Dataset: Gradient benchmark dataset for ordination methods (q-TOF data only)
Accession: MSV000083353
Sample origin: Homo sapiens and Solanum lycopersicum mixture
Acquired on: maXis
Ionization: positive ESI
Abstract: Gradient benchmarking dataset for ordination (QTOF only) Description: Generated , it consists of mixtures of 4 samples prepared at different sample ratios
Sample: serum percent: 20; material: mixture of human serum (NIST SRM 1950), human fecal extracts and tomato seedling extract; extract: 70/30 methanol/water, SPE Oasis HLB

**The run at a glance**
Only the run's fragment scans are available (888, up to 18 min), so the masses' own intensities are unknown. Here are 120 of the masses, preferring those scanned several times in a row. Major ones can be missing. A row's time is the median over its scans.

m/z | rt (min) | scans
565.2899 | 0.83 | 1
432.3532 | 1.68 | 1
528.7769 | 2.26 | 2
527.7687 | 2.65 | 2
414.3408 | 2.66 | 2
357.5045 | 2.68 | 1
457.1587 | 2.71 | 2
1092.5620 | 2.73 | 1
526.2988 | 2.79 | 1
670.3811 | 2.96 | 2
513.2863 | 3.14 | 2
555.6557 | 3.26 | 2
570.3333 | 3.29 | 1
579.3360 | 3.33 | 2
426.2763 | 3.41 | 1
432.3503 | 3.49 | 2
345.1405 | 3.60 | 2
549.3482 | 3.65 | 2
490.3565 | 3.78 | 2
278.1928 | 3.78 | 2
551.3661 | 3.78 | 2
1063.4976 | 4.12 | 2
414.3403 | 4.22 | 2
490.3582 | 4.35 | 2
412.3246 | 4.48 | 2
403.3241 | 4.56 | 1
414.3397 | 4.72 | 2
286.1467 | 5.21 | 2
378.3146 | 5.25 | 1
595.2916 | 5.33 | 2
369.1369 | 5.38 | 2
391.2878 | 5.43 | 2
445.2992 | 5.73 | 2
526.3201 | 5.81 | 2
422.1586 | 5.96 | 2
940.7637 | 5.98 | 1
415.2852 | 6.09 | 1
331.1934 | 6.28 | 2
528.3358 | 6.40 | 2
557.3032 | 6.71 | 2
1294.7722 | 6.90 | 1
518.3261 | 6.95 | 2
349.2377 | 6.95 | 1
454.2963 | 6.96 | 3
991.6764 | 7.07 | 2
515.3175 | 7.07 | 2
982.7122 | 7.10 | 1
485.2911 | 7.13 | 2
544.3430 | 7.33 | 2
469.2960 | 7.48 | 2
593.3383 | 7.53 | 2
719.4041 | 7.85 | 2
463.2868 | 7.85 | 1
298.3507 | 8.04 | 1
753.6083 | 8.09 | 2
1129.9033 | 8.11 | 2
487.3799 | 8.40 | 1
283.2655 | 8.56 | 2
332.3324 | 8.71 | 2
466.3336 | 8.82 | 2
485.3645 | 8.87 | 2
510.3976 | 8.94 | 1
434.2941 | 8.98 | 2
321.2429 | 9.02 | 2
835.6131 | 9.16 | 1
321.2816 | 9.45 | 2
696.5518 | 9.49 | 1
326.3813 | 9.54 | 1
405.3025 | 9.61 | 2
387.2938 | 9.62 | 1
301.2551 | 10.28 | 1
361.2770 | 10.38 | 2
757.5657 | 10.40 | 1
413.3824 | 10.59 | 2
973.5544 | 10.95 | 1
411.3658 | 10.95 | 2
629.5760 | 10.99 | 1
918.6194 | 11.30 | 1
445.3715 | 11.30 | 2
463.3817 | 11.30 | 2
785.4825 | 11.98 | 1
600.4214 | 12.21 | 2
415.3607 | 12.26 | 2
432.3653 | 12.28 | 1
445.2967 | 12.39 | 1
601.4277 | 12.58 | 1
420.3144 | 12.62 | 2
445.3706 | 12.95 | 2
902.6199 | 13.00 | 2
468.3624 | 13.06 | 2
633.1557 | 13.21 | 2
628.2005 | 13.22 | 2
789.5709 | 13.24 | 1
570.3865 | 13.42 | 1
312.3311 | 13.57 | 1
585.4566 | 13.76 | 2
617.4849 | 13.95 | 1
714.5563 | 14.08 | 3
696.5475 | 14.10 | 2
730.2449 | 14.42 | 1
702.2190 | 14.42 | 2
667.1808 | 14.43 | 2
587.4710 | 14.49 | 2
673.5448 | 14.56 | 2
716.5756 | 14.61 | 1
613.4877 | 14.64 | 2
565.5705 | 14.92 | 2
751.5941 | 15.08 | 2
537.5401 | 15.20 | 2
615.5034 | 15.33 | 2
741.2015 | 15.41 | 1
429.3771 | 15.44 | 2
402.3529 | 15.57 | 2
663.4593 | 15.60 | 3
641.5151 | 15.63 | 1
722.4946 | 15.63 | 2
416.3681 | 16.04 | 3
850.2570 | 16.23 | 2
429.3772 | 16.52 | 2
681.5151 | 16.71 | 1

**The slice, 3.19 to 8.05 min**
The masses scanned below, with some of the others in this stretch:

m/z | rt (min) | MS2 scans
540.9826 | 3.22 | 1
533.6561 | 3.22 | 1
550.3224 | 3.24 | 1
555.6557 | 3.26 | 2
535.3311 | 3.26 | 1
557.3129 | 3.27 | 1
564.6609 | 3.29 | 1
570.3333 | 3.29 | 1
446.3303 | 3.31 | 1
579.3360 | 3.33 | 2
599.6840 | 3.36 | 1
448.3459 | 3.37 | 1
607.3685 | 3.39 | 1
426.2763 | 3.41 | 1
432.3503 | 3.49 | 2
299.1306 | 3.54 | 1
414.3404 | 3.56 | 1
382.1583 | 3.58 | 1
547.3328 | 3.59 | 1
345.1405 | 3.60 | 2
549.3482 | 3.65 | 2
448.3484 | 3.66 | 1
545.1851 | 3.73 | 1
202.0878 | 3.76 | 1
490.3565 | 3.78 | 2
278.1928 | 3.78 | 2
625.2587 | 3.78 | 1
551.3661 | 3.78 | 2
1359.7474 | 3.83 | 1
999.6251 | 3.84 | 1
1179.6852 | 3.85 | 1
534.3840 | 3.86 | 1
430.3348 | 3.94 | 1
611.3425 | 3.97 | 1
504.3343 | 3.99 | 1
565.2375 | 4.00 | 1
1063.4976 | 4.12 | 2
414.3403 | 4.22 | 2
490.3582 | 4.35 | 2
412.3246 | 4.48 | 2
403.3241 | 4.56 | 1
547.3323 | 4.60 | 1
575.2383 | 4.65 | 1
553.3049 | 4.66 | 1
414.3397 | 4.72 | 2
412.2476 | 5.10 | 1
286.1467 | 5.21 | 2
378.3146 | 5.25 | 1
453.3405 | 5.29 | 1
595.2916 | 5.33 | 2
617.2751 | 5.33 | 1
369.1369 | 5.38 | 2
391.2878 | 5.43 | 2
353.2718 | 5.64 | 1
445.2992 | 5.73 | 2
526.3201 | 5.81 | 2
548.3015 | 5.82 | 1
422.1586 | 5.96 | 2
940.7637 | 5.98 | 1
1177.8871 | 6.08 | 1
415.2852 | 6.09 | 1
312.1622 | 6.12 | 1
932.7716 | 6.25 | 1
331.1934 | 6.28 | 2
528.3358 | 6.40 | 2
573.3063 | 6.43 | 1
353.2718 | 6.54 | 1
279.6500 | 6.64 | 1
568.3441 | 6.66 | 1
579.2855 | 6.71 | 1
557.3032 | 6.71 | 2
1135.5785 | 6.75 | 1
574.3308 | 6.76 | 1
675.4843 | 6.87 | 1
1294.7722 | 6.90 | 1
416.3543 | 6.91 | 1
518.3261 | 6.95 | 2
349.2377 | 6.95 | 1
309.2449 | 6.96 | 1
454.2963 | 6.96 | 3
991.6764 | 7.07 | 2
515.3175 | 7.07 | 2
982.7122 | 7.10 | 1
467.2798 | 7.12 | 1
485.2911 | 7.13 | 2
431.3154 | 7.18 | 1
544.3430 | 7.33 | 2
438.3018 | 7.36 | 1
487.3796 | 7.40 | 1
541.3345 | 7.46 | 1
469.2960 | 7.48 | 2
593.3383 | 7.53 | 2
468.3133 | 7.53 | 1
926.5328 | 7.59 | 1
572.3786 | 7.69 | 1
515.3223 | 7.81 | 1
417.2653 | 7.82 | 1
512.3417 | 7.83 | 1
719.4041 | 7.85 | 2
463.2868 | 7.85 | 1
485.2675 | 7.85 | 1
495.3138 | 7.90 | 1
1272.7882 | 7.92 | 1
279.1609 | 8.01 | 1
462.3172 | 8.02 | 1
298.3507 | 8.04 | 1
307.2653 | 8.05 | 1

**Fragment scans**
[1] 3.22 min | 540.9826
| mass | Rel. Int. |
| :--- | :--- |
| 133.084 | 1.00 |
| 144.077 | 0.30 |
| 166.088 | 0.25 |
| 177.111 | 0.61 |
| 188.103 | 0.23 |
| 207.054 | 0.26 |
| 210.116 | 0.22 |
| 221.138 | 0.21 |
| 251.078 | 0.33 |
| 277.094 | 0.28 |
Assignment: By mass alone: 144.077 C5H10N3O2+. No confident formula. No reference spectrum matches.

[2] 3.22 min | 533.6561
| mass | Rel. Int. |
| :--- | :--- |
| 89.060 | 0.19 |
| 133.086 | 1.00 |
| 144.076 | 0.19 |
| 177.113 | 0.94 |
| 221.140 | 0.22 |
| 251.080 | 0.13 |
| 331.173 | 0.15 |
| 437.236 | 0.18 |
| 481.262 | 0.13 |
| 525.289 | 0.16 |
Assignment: By mass alone: 133.086 C6H13O3+, 89.060 C4H9O2+. Possible markers: 133.086 (polyethylene glycol unit), 89.060 (polyethylene glycol unit). No confident formula. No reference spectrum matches.

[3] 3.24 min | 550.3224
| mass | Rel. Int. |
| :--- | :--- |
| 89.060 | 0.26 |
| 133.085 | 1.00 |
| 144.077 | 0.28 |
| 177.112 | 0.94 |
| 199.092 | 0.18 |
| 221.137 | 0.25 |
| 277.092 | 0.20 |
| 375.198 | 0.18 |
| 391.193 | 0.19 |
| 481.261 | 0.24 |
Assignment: By mass alone: 144.077 C5H10N3O2+, 89.060 C4H9O2+. Possible markers: 89.060 (polyethylene glycol unit). No confident formula. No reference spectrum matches.

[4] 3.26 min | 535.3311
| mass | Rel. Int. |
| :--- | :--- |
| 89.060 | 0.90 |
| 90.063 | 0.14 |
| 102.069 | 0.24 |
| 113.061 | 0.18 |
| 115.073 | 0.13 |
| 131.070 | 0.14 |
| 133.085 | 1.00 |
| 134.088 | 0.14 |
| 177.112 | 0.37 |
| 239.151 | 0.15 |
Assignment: By mass alone: 89.060 C4H9O2+. Possible markers: 89.060 (polyethylene glycol unit). No confident formula. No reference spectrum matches.

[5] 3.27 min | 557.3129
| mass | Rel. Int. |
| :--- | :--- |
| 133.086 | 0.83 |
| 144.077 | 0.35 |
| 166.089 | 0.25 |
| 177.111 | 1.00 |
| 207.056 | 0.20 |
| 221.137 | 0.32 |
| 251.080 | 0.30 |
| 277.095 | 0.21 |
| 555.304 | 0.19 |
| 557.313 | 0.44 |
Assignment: By mass alone: 144.077 C5H10N3O2+, 133.086 C6H13O3+. Possible markers: 133.086 (polyethylene glycol unit). No confident formula. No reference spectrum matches.

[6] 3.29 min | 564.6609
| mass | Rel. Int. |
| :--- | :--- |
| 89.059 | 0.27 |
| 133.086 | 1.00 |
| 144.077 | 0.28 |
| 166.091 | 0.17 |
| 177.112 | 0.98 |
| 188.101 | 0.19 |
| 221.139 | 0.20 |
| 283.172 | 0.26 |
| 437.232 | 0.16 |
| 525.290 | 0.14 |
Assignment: By mass alone: 144.077 C5H10N3O2+, 133.086 C6H13O3+. Possible markers: 133.086 (polyethylene glycol unit). No confident formula. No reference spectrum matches.

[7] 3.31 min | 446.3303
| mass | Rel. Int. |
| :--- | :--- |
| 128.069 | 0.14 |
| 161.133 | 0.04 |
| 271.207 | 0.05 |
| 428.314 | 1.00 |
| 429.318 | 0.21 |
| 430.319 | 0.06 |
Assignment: Ion formula C27H44NO4+; adduct and structure open. A better scan would help confirm this.

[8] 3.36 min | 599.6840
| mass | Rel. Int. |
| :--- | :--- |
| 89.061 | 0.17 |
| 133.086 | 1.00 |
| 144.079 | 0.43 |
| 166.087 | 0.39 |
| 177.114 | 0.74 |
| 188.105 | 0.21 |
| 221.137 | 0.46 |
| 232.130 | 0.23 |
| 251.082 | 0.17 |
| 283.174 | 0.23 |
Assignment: By mass alone: 166.087 C9H12NO2+, 133.086 C6H13O3+. Possible markers: 133.086 (polyethylene glycol unit). No confident formula. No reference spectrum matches.

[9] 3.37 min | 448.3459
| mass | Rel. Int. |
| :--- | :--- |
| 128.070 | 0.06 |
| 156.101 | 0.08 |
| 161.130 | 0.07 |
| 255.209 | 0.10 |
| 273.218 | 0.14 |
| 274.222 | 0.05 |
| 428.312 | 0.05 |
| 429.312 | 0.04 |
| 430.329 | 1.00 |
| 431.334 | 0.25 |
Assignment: Ion formula C27H46NO4+; adduct and structure open. A better scan would help confirm this.

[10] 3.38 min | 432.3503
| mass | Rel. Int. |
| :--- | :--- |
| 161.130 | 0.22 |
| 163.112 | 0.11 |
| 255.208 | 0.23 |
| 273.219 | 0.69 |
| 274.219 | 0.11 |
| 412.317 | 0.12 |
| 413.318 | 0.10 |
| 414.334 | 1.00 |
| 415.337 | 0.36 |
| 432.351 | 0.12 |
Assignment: Ion formula C27H46NO3+; adduct and structure open. A better scan would help confirm this.

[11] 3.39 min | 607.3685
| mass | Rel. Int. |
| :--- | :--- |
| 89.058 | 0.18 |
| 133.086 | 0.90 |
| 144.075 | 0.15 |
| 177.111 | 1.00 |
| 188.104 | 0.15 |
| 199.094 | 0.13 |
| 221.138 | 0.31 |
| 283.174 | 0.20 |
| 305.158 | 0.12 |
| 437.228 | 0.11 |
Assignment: By mass alone: 133.086 C6H13O3+. Possible markers: 133.086 (polyethylene glycol unit). No confident formula. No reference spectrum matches.

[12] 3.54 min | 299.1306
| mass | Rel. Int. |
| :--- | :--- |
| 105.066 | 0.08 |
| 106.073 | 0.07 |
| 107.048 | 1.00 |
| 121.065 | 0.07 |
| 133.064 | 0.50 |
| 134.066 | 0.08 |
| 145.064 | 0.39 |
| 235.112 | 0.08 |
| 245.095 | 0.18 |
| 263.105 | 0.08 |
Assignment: Ion formula C18H19O4+; adduct and structure open. A better scan would help confirm this.

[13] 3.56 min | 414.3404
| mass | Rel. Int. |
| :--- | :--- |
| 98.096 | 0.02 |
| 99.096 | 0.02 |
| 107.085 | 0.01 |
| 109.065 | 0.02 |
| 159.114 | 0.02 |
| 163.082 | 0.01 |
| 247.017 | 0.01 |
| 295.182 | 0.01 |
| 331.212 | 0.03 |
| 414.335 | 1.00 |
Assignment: Best ion formula, uncertain: C27H44NO2+.

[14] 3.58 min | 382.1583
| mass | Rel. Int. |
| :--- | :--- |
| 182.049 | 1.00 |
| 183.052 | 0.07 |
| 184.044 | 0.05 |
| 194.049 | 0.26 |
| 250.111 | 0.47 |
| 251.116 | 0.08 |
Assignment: [M+H]+ of C16H23N5O4S, probably CSc1nc(NCC=C(C)C)c2ncn(C3OC(CO)C(O)C3O)c2n1. Confidence 0.74.
Candidates for C16H23N5O4S [M+H]+, with the chance of each:
  CSc1nc(NCC=C(C)C)c2ncn(C3OC(CO)C(O)C3O)c2n1: 0.74
  none of these: 0.26
Fragment ions:
  250.111 C10H20NO4S+

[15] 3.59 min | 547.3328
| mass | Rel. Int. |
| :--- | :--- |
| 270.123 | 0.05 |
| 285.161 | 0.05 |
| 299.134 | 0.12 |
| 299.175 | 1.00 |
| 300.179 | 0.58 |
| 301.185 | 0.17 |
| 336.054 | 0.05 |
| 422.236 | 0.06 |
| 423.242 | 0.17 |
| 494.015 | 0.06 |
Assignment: Ion C32H43N4O4+, likely [M+H]+ of C32H42N4O4; structure open. A better scan would help confirm this. Confidence 0.75.
Fragment ions:
  299.175 C18H23N2O2+
  300.179 C13H24N4O4+•
  423.242 C29H31N2O+

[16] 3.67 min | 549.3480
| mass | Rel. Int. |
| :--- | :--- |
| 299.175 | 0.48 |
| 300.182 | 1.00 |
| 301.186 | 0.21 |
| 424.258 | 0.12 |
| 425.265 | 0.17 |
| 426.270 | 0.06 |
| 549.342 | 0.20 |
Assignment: Ion C32H45N4O4+, likely [M+H]+ of C32H44N4O4; structure open. Confidence 0.88. Class: Tetrapyrroles and derivatives. A better scan would help confirm this.
Fragment ions:
  299.175 C18H23N2O2+
  300.182 C18H24N2O2+•
  424.258 C25H34N3O3+
  549.342 C32H45N4O4+ precursor

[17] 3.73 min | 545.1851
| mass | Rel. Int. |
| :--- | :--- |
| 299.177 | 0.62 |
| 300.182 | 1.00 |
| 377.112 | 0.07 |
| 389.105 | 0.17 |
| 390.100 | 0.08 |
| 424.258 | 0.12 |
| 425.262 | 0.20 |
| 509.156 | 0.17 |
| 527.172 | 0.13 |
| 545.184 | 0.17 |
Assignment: Best formula C23H23F3N10OS as [M+H]+; not identified further.
Fragment ions:
  300.182 C16H22N5O+
  390.100 C18H15F3N5S+
  509.156 C23H21F2N9OS+•
  527.172 C23H22F3N10S+
  545.184 C23H24F3N10OS+ precursor

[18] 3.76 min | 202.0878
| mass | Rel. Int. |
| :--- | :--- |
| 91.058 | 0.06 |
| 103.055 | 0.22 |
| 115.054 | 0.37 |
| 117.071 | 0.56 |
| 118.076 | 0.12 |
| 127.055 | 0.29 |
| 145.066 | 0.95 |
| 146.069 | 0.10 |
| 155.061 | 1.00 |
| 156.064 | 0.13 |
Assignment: Best ion formula, uncertain: C12H12NO2+. Another ion of the same compound would help confirm this. Confidence 0.86.
Fragment ions:
  103.055 C8H7+
  115.054 C9H7+
  117.071 C9H9+
  127.055 C10H7+
  145.066 C10H9O+

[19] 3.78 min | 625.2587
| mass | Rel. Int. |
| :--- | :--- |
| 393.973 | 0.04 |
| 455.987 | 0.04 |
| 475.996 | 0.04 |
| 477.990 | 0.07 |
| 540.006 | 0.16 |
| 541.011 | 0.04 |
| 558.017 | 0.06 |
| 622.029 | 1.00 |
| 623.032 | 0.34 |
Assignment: Best ion formula, uncertain: C36H37N2O8+. Much of the strong signal is not assigned to this ion.

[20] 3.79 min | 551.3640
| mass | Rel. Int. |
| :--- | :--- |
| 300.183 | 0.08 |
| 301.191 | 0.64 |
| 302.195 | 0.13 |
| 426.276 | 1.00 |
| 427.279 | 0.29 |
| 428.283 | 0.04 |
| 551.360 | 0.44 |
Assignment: Best ion formula, uncertain: C32H47N4O4+. Confidence 0.50.
Fragment ions:
  301.191 C18H25N2O2+
  426.276 C25H36N3O3+
  551.360 C32H47N4O4+ precursor

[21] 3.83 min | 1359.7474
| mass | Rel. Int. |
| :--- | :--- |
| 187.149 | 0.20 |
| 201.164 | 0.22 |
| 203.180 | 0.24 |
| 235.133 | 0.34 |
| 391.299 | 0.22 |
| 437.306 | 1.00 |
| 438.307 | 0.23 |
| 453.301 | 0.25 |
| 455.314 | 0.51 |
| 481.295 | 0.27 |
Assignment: No confident formula. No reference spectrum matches.

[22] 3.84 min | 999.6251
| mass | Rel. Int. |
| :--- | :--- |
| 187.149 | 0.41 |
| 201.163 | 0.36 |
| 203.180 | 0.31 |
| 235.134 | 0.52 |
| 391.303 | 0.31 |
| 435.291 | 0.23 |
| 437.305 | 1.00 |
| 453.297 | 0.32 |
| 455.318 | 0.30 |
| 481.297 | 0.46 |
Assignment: No confident formula. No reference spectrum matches.

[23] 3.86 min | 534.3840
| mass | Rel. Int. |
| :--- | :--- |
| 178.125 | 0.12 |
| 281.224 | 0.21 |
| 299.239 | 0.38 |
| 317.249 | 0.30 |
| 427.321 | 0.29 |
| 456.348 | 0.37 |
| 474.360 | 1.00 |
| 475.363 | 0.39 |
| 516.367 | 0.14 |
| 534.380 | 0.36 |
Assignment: Ion formula C31H52NO6+; adduct and structure open. A better scan would help confirm this. Confidence 0.97.
Fragment ions:
  427.321 C28H43O3+
  456.348 C29H46NO3+
  474.360 C29H48NO4+
  516.367 C31H50NO5+
  534.380 C31H52NO6+ precursor

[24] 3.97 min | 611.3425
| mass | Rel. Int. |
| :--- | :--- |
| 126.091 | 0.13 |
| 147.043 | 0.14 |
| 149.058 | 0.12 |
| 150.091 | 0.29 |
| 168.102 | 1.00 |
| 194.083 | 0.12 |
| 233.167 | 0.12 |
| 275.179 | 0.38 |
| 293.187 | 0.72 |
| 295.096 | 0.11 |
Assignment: By mass alone: 168.102 C9H14NO2+. No confident formula. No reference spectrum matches.

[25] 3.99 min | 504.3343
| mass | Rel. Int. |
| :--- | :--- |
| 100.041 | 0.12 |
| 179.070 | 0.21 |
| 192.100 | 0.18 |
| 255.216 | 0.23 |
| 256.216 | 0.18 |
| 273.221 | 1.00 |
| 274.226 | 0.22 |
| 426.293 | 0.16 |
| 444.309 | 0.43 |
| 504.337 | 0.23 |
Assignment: Best ion formula, uncertain: C27H47NNaO6+. Confidence 0.54.
Fragment ions:
  179.070 C10H11O3+
  192.100 C9H15NNaO2+
  273.221 C19H29O+
  444.309 C25H43NNaO4+

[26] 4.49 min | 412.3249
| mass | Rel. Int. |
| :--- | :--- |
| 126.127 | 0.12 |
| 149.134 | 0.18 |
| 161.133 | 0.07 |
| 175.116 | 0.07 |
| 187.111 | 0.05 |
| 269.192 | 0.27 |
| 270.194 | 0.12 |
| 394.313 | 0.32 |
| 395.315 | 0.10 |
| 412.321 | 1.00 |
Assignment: Ion formula C27H42NO2+; adduct and structure open. A better scan would help confirm this.

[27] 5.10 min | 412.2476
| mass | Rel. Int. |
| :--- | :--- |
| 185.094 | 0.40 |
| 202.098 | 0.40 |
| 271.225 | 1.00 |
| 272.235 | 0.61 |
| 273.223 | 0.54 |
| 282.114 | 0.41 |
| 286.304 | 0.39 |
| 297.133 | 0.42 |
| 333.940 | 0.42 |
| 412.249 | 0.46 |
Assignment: [M+H]+ of LPE 13:0, C18H38NO7P (rule-based lipid annotation).
Fragment ions:
  185.094 C6H18O4P+
  412.249 C18H39NO7P+ precursor

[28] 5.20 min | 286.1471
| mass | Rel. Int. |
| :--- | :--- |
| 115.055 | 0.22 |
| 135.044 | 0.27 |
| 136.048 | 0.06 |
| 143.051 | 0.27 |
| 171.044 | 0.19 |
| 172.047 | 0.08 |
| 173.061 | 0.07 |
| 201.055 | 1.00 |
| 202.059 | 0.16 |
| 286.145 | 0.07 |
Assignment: Ranked ion formulas (unconfirmed): C17H20NO3+, score 0.42. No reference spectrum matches.

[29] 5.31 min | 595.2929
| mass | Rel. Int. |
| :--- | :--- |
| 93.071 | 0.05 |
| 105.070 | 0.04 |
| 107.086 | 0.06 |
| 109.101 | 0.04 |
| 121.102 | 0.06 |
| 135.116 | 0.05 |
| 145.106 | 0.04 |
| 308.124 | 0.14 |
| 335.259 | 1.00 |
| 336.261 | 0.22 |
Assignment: Likely the lipid LPI 18:3 (C27H47O12P, [M+H]+). Confidence 0.74.
Fragment ions:
  93.071 C7H9+
  105.070 C8H9+
  107.086 C8H11+
  109.101 C8H13+
  335.259 C21H35O3+

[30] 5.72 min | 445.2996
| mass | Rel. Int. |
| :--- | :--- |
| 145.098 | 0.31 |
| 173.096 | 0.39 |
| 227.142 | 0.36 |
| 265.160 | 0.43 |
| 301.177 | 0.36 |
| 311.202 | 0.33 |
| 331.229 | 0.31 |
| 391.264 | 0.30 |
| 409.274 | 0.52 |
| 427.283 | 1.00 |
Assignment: Ion formula C27H41O5+; adduct and structure open. A better scan would help confirm this.

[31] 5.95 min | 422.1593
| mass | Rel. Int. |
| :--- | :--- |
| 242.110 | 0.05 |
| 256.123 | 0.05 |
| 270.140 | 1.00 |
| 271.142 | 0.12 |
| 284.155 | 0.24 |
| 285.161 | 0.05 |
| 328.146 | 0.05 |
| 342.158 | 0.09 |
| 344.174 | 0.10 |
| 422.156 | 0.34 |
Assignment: [M+H]+ of C20H24FN3O4S; a weak lead is CC(C)c1nc(N(C)S(C)(=O)=O)nc(-c2ccc(F)cc2)c1C=CC1OCCO1 or something close to it. Confidence 0.52.
Fragment ions:
  270.140 C16H17FN3+
  284.155 C17H19FN3+
  328.146 C18H19FN3O2+
  344.174 C19H24N2O4+•
  422.156 C20H25FN3O4S+ precursor

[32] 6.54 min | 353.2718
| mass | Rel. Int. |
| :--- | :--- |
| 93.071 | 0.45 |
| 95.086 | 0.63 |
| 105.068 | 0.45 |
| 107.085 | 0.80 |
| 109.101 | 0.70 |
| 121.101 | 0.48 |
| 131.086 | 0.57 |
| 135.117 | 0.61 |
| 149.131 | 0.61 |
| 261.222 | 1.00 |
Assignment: Ion C21H37O4+, likely [M+H]+ of C21H36O4; structure open. Confidence 0.94.
Fragment ions:
  95.086 C7H11+
  107.085 C8H11+
  109.101 C8H13+
  121.101 C9H13+
  131.086 C10H11+
  135.117 C10H15+
  261.222 C18H29O+

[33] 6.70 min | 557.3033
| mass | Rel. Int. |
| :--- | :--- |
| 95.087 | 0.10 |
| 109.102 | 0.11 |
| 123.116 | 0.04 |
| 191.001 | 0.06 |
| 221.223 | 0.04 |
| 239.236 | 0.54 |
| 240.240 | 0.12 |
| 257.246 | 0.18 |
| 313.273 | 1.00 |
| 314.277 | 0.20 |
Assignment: Ion C25H49O11S+, likely [M+H]+ of C25H48O11S; structure open. Confidence 0.93. Class: Glycerolipids. A better scan would help confirm this.
Fragment ions:
  109.102 C8H13+
  191.001 C6H7O5S+
  239.236 C16H31O+
  313.273 C19H37O3+

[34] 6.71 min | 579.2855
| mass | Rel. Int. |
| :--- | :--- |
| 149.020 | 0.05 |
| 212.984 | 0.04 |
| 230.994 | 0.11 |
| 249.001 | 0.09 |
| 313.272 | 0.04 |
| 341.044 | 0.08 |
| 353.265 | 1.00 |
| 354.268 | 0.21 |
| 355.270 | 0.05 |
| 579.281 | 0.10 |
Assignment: Elutes with scan 33, and the two masses fit one molecule, C25H48O11S, as [M+H]+ there and [M+Na]+ here. Tentatively the lipid SQMG 16:0 (C25H48O11S, [M+Na]+). Confidence 0.59.
Fragment ions:
  230.994 C6H8NaO6S+
  353.265 C19H38NaO4+
  579.281 C25H48NaO11S+ precursor

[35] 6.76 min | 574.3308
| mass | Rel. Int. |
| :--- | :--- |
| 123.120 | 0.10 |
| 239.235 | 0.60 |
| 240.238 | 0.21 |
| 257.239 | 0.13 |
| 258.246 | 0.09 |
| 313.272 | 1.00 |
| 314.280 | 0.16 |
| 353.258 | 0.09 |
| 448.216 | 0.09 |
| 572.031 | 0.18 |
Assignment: Elutes with scan 34, and the two masses fit one molecule, C25H48O11S, as [M+Na]+ there and [M+NH4]+ here. The ion is then C25H52NO11S+.

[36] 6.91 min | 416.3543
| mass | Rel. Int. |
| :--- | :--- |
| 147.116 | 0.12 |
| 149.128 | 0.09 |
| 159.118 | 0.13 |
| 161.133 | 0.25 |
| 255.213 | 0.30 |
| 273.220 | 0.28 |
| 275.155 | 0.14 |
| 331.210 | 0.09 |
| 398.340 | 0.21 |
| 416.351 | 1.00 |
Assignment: Best ion formula, uncertain: C27H46NO2+. A better scan would help confirm this.

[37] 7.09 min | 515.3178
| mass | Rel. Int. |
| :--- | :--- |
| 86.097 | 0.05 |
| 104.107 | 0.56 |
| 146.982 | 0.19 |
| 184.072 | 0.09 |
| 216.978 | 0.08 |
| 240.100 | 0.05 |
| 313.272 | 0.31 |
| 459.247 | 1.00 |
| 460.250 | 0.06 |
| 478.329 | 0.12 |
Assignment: By mass alone: 104.107 C5H14NO+, 86.097 C5H12N+. Possible markers: 104.107 (choline). No confident formula. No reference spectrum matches.

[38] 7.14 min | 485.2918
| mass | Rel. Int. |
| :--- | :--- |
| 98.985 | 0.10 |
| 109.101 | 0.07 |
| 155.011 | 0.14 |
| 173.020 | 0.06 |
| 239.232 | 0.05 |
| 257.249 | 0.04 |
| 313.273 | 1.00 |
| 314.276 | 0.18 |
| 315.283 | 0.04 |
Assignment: Ion formula C22H46O9P+; adduct and structure open.

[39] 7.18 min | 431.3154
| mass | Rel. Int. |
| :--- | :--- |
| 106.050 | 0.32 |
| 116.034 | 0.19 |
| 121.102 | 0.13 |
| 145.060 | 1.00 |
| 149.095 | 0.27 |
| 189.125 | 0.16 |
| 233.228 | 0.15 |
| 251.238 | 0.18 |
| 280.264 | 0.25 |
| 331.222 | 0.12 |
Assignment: Ion C22H43N2O6+, likely [M+H]+ of C22H42N2O6; structure open. Confidence 0.96.
Fragment ions:
  106.050 C3H8NO3+
  116.034 C4H6NO3+
  121.102 C9H13+
  145.060 C5H9N2O3+
  251.238 C17H31O+
  280.264 C18H34NO+
  331.222 C16H31N2O5+

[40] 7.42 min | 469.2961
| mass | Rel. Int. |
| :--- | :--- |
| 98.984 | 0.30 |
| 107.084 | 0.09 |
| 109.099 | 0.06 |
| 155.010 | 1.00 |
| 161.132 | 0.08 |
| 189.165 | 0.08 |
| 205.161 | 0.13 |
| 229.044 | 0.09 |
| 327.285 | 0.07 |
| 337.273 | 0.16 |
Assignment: Tentatively the lipid LPG O-16:1 (C22H45O8P, [M+H]+). A better scan would help confirm this. Confidence 0.65.
Fragment ions:
  98.984 H4O4P+
  155.010 C3H8O5P+
  161.132 C12H17+
  337.273 C21H37O3+

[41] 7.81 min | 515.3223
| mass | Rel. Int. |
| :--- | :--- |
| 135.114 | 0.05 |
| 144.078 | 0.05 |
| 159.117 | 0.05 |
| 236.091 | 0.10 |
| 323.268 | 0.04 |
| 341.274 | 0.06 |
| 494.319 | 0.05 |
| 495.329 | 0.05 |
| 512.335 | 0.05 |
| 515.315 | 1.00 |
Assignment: By mass alone: 159.117 C12H15+. No confident formula. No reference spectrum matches.

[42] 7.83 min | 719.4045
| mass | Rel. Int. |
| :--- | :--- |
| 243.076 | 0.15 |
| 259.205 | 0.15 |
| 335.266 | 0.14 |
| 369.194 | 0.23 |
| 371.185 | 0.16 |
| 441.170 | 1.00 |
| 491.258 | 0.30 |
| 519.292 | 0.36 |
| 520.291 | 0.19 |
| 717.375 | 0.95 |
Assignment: No confident formula. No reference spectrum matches.

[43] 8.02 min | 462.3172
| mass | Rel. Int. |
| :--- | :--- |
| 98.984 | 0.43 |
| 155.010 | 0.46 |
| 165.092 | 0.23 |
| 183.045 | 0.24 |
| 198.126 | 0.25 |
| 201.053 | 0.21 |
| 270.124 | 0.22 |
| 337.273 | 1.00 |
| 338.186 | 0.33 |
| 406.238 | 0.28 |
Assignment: Ion C29H40N3O2+, likely [M+H]+ of C29H39N3O2; structure open. Confidence 0.95.
Candidates for C29H39N3O2 [M+H]+, with the chance of each:
  echinulin, C=CC(C)(C)c1[nH]c2c(CC=C(C)C)cc(CC=C(C)C)cc2c1CC1N=C(O)C(C)N=C1O: 0.10
  C=CC(C)(C)c1[nH]c2cc(CC=C(C)C)c(CC=C(C)C)cc2c1CC1NC(=O)C(C)NC1=O: 0.03
  variecolorin L, C=CC(C)(C)c1[nH]c2ccc(CC=C(C)C)c(CC=C(C)C)c2c1CC1NC(=O)C(C)NC1=O: 0.03
  none of these: 0.84
Fragment ions:
  165.092 C10H13O2+
  183.045 C12H7O2+
  201.053 C10H7N3O2+•
  270.124 C15H16N3O2+
  337.273 C19H35N3O2+•
  338.186 C20H24N3O2+

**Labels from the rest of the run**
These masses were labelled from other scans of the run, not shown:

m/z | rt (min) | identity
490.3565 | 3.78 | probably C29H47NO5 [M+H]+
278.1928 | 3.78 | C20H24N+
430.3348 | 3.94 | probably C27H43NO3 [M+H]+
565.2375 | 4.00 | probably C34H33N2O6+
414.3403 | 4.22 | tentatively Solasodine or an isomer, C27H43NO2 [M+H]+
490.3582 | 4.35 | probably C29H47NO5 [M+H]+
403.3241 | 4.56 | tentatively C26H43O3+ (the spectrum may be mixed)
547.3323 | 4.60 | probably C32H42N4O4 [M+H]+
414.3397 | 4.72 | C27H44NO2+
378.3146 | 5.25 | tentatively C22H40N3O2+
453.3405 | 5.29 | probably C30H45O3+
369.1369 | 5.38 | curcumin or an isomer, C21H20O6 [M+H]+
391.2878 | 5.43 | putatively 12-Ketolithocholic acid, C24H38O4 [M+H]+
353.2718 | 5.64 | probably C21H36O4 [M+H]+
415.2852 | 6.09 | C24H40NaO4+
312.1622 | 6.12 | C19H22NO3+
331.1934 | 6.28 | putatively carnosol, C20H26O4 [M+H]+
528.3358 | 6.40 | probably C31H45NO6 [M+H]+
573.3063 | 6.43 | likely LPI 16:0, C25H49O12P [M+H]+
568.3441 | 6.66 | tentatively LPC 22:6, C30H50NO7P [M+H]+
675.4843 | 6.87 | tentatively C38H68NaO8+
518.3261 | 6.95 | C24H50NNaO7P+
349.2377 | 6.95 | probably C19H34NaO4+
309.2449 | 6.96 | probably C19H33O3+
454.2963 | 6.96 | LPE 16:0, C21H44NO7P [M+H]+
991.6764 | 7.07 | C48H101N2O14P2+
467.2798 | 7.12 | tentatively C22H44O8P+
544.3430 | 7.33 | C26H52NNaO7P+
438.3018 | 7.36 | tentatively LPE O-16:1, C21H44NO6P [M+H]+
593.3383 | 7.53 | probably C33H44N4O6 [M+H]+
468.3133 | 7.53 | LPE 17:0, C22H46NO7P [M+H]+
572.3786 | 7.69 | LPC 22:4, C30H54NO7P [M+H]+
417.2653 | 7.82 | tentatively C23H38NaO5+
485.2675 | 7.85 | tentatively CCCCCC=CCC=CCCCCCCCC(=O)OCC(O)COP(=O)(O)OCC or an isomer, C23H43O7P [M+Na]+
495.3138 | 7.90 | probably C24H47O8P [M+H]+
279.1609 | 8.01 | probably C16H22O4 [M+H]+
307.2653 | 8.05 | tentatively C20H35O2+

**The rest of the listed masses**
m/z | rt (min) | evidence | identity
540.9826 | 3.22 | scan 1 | no label
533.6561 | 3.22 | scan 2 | no label
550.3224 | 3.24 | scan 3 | no label
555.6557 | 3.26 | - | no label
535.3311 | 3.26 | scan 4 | no label
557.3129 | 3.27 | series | probably an ethoxylated polymer, in a series 44.026 Da apart in neutral mass
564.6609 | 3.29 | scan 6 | no label
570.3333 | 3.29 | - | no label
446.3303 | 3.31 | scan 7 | probably C27H44NO4+
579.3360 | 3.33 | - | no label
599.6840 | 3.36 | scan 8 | no label
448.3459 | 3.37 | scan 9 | probably C27H46NO4+
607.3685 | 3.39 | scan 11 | no label
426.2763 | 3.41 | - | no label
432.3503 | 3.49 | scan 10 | probably C27H46NO3+
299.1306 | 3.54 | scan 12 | probably C18H19O4+
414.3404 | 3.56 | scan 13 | tentatively C27H44NO2+
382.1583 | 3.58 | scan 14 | likely CSc1nc(NCC=C(C)C)c2ncn(C3OC(CO)C(O)C3O)c2n1, C16H23N5O4S [M+H]+
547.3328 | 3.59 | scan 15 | probably C32H42N4O4 [M+H]+
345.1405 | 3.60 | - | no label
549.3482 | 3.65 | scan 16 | probably C32H44N4O4 [M+H]+
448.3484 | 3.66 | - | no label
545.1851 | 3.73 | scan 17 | probably C23H23F3N10OS [M+H]+
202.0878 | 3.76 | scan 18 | tentatively C12H12NO2+
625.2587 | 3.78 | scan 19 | tentatively C36H37N2O8+ (the spectrum may be mixed)
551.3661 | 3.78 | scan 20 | tentatively C32H47N4O4+
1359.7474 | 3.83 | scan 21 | no label
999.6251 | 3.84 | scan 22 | no label
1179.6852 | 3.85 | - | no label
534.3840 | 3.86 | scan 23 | probably C31H52NO6+
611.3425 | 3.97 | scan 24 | no label
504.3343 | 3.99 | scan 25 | tentatively C27H47NNaO6+
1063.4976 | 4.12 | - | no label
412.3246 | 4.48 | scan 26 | probably C27H42NO2+
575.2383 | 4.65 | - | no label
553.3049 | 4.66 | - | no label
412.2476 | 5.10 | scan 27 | LPE 13:0, C18H38NO7P [M+H]+
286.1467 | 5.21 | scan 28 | no label
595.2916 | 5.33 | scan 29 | likely LPI 18:3, C27H47O12P [M+H]+
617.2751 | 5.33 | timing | probably [M+Na]+ of the molecule that gives 595.2916 (likely LPI 18:3)
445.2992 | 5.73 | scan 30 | probably C27H41O5+
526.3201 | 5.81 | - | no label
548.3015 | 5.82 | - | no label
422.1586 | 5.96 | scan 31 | tentatively CC(C)c1nc(N(C)S(C)(=O)=O)nc(-c2ccc(F)cc2)c1C=CC1OCCO1 or an isomer, C20H24FN3O4S [M+H]+
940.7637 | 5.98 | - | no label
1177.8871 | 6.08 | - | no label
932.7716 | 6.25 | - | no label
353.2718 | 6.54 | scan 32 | probably C21H36O4 [M+H]+
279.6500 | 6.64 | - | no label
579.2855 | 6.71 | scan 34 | tentatively SQMG 16:0, C25H48O11S [M+Na]+
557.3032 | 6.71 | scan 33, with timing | probably [M+H]+ of the molecule that gives 579.2855 (tentatively SQMG 16:0)
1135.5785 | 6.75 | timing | probably [2M+Na]+ of the molecule that gives 579.2855 (tentatively SQMG 16:0)
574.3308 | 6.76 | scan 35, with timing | probably [M+NH4]+ of the molecule that gives 579.2855 (tentatively SQMG 16:0)
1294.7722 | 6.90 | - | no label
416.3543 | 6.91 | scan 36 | tentatively C27H46NO2+
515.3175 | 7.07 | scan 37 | no label
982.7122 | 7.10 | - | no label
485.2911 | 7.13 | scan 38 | probably C22H46O9P+
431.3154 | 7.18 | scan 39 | probably C22H42N2O6 [M+H]+
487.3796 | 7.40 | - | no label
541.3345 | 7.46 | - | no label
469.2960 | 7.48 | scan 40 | tentatively LPG O-16:1, C22H45O8P [M+H]+
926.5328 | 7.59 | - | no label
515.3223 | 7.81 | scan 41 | no label
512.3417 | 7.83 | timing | probably [M+NH4]+ of the molecule that gives 495.3138 (C24H47O8P)
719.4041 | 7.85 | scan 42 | no label
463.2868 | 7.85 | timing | probably [M+H]+ of the molecule that gives 485.2675 (tentatively CCCCCC=CCC=CCCCCCCCC(=O)OCC(O)COP(=O)(O)OCC or an isomer)
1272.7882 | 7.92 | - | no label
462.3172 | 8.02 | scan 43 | probably C29H39N3O2 [M+H]+
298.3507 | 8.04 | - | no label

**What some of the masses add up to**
- At 5.33 min, 2 masses probably come from one molecule, likely LPI 18:3 (C27H47O12P): 595.2916 [M+H]+ and 617.2751 [M+Na]+.
- At 6.71 min, 4 masses probably come from one molecule, tentatively SQMG 16:0 (C25H48O11S): 579.2855 [M+Na]+, 557.3032 [M+H]+, 574.3308 [M+NH4]+ and 1135.5785 [2M+Na]+.
- At 7.85 min, 2 masses probably come from one molecule, tentatively CCCCCC=CCC=CCCCCCCCC(=O)OCC(O)COP(=O)(O)OCC or an isomer (C23H43O7P): 485.2675 [M+Na]+ and 463.2868 [M+H]+.
- At 7.90 min, 2 masses probably come from one molecule, C24H47O8P: 495.3138 [M+H]+ and 512.3417 [M+NH4]+.